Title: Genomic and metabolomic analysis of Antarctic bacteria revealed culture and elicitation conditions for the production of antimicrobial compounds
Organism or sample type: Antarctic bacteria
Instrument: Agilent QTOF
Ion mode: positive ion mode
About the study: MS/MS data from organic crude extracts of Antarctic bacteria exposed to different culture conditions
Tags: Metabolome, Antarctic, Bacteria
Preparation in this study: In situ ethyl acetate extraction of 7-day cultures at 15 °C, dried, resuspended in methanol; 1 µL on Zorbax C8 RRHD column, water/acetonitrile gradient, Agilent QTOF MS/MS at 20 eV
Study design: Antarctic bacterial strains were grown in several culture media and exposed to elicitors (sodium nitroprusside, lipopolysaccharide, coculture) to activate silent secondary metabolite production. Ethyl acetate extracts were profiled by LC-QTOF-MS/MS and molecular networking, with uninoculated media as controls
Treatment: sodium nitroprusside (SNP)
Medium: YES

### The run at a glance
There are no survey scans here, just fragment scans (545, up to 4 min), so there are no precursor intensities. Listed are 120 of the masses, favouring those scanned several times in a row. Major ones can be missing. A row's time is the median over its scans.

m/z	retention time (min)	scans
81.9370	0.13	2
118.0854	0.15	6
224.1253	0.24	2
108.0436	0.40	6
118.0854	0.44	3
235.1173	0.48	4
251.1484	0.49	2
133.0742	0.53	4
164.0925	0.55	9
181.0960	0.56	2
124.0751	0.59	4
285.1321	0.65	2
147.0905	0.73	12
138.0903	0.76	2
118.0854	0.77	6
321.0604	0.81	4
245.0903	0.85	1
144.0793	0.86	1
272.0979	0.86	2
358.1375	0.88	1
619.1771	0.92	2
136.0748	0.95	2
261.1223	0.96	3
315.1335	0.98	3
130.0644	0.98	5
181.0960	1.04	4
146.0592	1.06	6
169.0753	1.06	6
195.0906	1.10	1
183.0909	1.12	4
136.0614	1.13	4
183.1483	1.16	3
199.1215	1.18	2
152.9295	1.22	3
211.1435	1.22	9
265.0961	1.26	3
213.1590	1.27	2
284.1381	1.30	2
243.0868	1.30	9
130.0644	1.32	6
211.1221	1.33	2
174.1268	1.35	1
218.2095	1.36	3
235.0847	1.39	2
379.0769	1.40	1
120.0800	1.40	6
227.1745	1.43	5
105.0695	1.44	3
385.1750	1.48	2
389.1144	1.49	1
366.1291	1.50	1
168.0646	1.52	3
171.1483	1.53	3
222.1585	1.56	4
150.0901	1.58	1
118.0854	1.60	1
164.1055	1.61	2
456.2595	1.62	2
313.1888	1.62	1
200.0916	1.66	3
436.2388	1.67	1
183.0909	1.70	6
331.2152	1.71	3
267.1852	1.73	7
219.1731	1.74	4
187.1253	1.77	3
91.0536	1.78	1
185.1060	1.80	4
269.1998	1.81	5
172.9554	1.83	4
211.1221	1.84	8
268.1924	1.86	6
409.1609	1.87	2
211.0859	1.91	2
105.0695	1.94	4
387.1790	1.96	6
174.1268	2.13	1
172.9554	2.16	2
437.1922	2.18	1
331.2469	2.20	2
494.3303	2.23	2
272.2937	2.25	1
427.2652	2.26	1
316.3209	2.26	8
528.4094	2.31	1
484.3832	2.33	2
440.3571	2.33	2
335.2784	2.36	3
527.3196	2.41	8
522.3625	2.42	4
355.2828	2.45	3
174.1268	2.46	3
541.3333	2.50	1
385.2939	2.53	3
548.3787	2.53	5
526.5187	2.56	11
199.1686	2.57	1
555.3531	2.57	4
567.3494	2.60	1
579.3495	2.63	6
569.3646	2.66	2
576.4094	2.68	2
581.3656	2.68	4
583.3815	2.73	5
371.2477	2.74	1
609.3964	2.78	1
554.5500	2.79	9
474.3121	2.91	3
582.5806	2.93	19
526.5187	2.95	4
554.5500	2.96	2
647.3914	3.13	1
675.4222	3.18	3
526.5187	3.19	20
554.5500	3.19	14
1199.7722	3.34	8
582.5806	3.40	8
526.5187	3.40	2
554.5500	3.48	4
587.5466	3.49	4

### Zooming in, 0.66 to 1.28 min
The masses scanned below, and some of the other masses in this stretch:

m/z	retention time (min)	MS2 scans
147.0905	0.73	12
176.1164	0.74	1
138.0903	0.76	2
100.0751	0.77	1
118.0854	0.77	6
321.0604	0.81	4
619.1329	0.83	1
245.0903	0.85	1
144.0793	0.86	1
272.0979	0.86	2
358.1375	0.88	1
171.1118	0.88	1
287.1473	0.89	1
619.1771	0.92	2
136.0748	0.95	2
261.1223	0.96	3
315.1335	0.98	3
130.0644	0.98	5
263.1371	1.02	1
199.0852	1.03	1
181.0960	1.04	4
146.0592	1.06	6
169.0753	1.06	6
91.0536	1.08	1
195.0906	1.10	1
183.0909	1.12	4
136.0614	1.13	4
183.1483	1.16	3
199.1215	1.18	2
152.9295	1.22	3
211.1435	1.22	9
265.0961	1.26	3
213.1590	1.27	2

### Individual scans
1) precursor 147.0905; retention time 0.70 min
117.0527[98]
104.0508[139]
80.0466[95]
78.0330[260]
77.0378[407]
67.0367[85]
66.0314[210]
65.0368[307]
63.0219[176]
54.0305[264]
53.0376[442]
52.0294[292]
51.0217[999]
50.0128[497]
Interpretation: [M+H]+ of C9H10N2; best candidate, uncertain: Dimethylbenzimidazole, Cc1cc2nc[nH]c2cc1C.
Fragment ions:
51.0217 = C4H3+
53.0376 = C4H5+
63.0219 = C5H3+
65.0368 = C5H5+
77.0378 = C6H5+
78.0330 = C5H4N+
Ranked candidates for C9H10N2 [M+H]+:
Dimethylbenzimidazole, Cc1cc2nc[nH]c2cc1C, p=0.51
1,3-Dimethylpyrrolo[1,2-a]pyrazine, Cc1cn2cccc2c(C)n1, p=0.06
3,4-Dimethylpyrrolo[1,2-a]pyrazine, Cc1ncc2cccn2c1C, p=0.05
other, p=0.38

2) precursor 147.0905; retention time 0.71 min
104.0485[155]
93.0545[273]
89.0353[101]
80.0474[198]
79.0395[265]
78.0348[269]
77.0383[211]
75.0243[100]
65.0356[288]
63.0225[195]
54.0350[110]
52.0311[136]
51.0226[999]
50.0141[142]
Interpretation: [M+H]+ of C9H10N2; best candidate, uncertain: Dimethylbenzimidazole, Cc1cc2nc[nH]c2cc1C.
Fragment ions:
51.0226 = C4H3+
54.0350 = C3H4N+
63.0225 = C5H3+
77.0383 = C6H5+
78.0348 = C5H4N+
104.0485 = C7H6N+
Ranked candidates for C9H10N2 [M+H]+:
Dimethylbenzimidazole, Cc1cc2nc[nH]c2cc1C, p=0.50
1,3-Dimethylpyrrolo[1,2-a]pyrazine, Cc1cn2cccc2c(C)n1, p=0.06
3,4-Dimethylpyrrolo[1,2-a]pyrazine, Cc1ncc2cccn2c1C, p=0.05
other, p=0.39

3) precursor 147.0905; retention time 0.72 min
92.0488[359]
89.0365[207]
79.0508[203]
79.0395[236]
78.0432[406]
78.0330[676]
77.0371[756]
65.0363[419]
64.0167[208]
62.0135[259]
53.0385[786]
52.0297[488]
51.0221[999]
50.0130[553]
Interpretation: Ion C9H11N2+, likely [M+H]+ of C9H10N2; structure open.
Fragment ions:
51.0221 = C4H3+
53.0385 = C4H5+
64.0167 = C4H2N+
77.0371 = C6H5+
78.0330 = C5H4N+
92.0488 = C6H6N+
Ranked candidates for C9H10N2 [M+H]+:
Dimethylbenzimidazole, Cc1cc2nc[nH]c2cc1C, p=0.48
1,3-Dimethylpyrrolo[1,2-a]pyrazine, Cc1cn2cccc2c(C)n1, p=0.06
3,4-Dimethylpyrrolo[1,2-a]pyrazine, Cc1ncc2cccn2c1C, p=0.05
other, p=0.41

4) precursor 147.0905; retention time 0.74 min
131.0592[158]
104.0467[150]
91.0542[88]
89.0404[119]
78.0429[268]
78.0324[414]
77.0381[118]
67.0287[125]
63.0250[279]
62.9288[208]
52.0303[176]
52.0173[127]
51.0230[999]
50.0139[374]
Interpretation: Ion C9H11N2+, likely [M+H]+ of C9H10N2; structure open. This scan alone may not settle the call.
Fragment ions:
51.0230 = C4H3+
52.0173 = C3H2N+
67.0287 = C3H3N2+
77.0381 = C6H5+
78.0324 = C5H4N+
91.0542 = C7H7+
131.0592 = C8H7N2+
Ranked candidates for C9H10N2 [M+H]+:
Dimethylbenzimidazole, Cc1cc2nc[nH]c2cc1C, p=0.47
1,3-Dimethylpyrrolo[1,2-a]pyrazine, Cc1cn2cccc2c(C)n1, p=0.05
3,4-Dimethylpyrrolo[1,2-a]pyrazine, Cc1ncc2cccn2c1C, p=0.04
other, p=0.44

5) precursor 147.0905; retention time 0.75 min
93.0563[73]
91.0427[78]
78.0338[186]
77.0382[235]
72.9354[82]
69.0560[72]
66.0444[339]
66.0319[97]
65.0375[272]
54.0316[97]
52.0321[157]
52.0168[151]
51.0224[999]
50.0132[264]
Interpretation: [M+H]+ of C9H10N2; best candidate, uncertain: Dimethylbenzimidazole, Cc1cc2nc[nH]c2cc1C.
Fragment ions:
51.0224 = C4H3+
52.0168 = C3H2N+
65.0375 = C5H5+
77.0382 = C6H5+
78.0338 = C5H4N+
Ranked candidates for C9H10N2 [M+H]+:
Dimethylbenzimidazole, Cc1cc2nc[nH]c2cc1C, p=0.50
1,3-Dimethylpyrrolo[1,2-a]pyrazine, Cc1cn2cccc2c(C)n1, p=0.06
3,4-Dimethylpyrrolo[1,2-a]pyrazine, Cc1ncc2cccn2c1C, p=0.05
other, p=0.39

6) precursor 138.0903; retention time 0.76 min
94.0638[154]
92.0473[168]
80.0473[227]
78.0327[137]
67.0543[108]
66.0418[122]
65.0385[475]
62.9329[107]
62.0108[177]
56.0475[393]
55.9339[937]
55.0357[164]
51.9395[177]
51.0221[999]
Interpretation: Ion C8H12NO+, likely [M+H]+ of C8H11NO; structure open. Some main peaks are unassigned, so the spectrum may be mixed.

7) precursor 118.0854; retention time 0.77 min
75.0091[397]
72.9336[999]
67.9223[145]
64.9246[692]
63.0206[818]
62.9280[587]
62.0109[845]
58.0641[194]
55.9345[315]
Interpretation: The ion is C5H12NO2+. This scan alone may not settle the call. Some main peaks are unassigned, so the spectrum may be mixed.

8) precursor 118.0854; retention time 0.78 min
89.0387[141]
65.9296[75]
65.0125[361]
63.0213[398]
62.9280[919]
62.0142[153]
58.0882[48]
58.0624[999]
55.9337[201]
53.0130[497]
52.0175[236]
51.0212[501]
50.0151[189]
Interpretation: The ion is C5H12NO2+. This scan alone may not settle the call. Some main peaks are unassigned, so the spectrum may be mixed.

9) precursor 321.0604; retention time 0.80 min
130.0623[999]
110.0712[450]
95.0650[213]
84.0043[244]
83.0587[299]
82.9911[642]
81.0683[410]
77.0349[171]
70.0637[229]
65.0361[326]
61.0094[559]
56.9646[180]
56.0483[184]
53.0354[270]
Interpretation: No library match. No formula scored well. Fragments with one fitting formula: 70.0637 C4H8N+, 56.0483 C3H6N+. Often a marker: 70.0637 (proline immonium); isomers are possible.

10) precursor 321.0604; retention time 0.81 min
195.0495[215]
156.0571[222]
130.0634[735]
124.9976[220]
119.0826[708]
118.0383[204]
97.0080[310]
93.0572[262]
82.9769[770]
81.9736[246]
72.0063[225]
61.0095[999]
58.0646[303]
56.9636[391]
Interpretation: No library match. No formula scored well. Fragments with one fitting formula: 72.0063 C2H2NO2+, 58.0646 C3H8N+.

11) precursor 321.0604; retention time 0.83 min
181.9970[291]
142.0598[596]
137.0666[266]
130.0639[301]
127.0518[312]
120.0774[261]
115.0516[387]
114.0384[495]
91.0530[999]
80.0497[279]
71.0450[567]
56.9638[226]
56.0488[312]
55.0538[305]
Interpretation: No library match. No formula scored well. Fragments with one fitting formula: 80.0497 C5H6N+, 56.0488 C3H6N+, 55.0538 C4H7+.

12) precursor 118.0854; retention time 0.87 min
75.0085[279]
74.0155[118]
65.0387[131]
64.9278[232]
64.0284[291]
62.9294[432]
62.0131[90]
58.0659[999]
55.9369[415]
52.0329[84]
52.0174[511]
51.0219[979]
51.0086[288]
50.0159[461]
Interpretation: Best ion formula, uncertain: C5H12NO2+.
Fragment ions:
51.0219 = C4H3+
52.0174 = C3H2N+
58.0659 = C3H8N+
65.0387 = C5H5+

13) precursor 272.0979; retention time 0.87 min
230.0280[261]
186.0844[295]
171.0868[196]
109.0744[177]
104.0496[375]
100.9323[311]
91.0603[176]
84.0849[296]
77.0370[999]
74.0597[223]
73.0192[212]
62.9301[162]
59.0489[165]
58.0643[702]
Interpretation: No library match. No formula scored well. Fragments with one fitting formula: 104.0496 C7H6N+, 74.0597 C3H8NO+, 59.0489 C3H7O+, 58.0643 C3H8N+.

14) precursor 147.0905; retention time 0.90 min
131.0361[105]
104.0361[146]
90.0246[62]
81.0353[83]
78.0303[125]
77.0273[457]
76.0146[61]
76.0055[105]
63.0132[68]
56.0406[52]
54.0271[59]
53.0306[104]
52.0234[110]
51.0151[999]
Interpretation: The ion is C9H11N2+. This scan alone may not settle the call. Some main peaks are unassigned, so the spectrum may be mixed.

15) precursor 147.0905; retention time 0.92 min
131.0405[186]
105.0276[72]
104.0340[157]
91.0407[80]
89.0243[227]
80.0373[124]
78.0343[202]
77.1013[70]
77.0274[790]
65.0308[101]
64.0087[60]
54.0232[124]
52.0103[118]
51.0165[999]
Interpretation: Best ion formula, uncertain: C9H11N2+. Some main peaks are unassigned, so the spectrum may be mixed.

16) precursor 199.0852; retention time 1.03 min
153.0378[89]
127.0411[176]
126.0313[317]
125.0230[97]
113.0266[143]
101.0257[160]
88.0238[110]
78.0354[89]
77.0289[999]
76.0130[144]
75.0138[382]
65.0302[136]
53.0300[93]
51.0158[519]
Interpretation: The ion is C12H11N2O+. This scan alone may not settle the call. Some main peaks are unassigned, so the spectrum may be mixed.

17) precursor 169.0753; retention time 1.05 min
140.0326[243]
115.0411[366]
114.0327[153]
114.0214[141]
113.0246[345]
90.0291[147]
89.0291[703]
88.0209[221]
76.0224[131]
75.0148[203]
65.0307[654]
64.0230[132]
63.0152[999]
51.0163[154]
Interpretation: The ion is C11H9N2+. This scan alone may not settle the call. Some main peaks are unassigned, so the spectrum may be mixed.

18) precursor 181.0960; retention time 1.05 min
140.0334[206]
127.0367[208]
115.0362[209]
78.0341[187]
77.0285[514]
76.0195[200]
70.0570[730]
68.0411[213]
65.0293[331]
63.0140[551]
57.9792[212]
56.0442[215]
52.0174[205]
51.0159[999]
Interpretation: Best ion formula, uncertain: C9H13N2O2+. This ion alone may not settle the call. Some main peaks are unassigned, so the spectrum may be mixed.

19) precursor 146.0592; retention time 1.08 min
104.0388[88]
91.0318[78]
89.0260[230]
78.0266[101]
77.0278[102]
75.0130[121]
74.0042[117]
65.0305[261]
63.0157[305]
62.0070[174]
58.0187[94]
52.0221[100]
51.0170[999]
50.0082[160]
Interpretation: The ion is C9H8NO+. Some main peaks are unassigned, so the spectrum may be mixed.

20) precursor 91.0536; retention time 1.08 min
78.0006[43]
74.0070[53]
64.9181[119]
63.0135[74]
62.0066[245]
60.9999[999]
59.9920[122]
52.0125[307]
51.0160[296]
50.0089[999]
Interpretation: The ion is C7H7+. This scan alone may not settle the call. Some main peaks are unassigned, so the spectrum may be mixed.

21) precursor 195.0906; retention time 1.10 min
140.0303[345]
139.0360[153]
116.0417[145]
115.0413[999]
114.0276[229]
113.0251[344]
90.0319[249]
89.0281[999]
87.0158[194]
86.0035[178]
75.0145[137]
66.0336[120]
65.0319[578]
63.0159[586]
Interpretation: The ion is C13H11N2+. This scan alone may not settle the call. Some main peaks are unassigned, so the spectrum may be mixed.

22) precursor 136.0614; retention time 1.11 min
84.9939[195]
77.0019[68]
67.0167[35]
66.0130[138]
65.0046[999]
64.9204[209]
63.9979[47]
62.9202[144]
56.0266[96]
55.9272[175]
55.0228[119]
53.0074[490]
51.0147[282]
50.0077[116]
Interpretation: Best ion formula, uncertain: C5H6N5+. Some main peaks are unassigned, so the spectrum may be mixed.

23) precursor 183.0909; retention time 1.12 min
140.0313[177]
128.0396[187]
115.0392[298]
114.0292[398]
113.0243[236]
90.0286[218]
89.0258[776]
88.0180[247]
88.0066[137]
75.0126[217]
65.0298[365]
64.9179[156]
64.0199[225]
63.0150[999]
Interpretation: Best ion formula, uncertain: C12H11N2+. This scan alone may not settle the call. Some main peaks are unassigned, so the spectrum may be mixed.

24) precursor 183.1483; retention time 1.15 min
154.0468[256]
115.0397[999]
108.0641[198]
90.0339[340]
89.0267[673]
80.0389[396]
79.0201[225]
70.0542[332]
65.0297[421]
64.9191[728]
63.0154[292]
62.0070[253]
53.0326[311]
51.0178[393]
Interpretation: Best ion formula, uncertain: C10H19N2O+. This scan alone may not settle the call. Some main peaks are unassigned, so the spectrum may be mixed.

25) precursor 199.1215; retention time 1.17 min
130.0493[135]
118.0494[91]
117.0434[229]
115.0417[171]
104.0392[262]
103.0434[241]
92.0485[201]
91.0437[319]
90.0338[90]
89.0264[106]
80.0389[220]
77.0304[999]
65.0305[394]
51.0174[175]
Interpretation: The ion is C13H15N2+. This scan alone may not settle the call. Some main peaks are unassigned, so the spectrum may be mixed.

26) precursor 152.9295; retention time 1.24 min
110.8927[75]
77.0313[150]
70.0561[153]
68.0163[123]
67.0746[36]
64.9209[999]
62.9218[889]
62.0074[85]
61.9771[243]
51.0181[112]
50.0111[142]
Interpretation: Reads as inorganic or metal-containing ion.

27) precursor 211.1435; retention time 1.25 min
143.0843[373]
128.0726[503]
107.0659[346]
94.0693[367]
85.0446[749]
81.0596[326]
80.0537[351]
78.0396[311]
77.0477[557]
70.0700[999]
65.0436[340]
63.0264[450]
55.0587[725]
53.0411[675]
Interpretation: The ion is C11H19N2O2+. This scan alone may not settle the call. Some main peaks are unassigned, so the spectrum may be mixed.

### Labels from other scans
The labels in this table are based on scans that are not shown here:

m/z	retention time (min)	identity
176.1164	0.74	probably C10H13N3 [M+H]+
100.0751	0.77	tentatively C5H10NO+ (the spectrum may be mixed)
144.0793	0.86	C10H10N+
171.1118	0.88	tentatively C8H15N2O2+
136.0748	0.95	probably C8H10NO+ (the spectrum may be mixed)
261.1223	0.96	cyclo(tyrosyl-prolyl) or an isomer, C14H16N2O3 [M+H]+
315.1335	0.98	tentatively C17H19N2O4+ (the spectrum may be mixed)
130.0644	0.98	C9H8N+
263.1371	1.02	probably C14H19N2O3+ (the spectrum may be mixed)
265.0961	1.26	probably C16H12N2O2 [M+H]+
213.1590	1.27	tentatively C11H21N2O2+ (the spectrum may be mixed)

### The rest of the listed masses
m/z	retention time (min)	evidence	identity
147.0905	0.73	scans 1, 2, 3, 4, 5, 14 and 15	tentatively Dimethylbenzimidazole, C9H10N2 [M+H]+
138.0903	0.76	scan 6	probably C8H11NO [M+H]+ (the spectrum may be mixed)
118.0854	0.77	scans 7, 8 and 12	probably C5H12NO2+ (the spectrum may be mixed)
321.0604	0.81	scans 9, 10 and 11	no label
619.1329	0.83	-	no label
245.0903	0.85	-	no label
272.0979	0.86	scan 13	no label
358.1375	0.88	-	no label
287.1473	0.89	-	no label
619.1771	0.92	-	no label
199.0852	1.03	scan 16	probably C12H11N2O+ (the spectrum may be mixed)
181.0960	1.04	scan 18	tentatively C9H13N2O2+ (the spectrum may be mixed)
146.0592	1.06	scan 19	probably C9H8NO+ (the spectrum may be mixed)
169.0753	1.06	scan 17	probably C11H9N2+ (the spectrum may be mixed)
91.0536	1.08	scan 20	probably C7H7+ (the spectrum may be mixed)
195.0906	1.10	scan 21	probably C13H11N2+ (the spectrum may be mixed)
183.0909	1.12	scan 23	tentatively C12H11N2+ (the spectrum may be mixed)
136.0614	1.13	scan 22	tentatively C5H6N5+ (the spectrum may be mixed)
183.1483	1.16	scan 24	tentatively C10H19N2O+ (the spectrum may be mixed)
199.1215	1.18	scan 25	probably C13H15N2+ (the spectrum may be mixed)
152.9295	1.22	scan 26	probably an inorganic or metal-containing ion
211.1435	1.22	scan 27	probably C11H19N2O2+ (the spectrum may be mixed)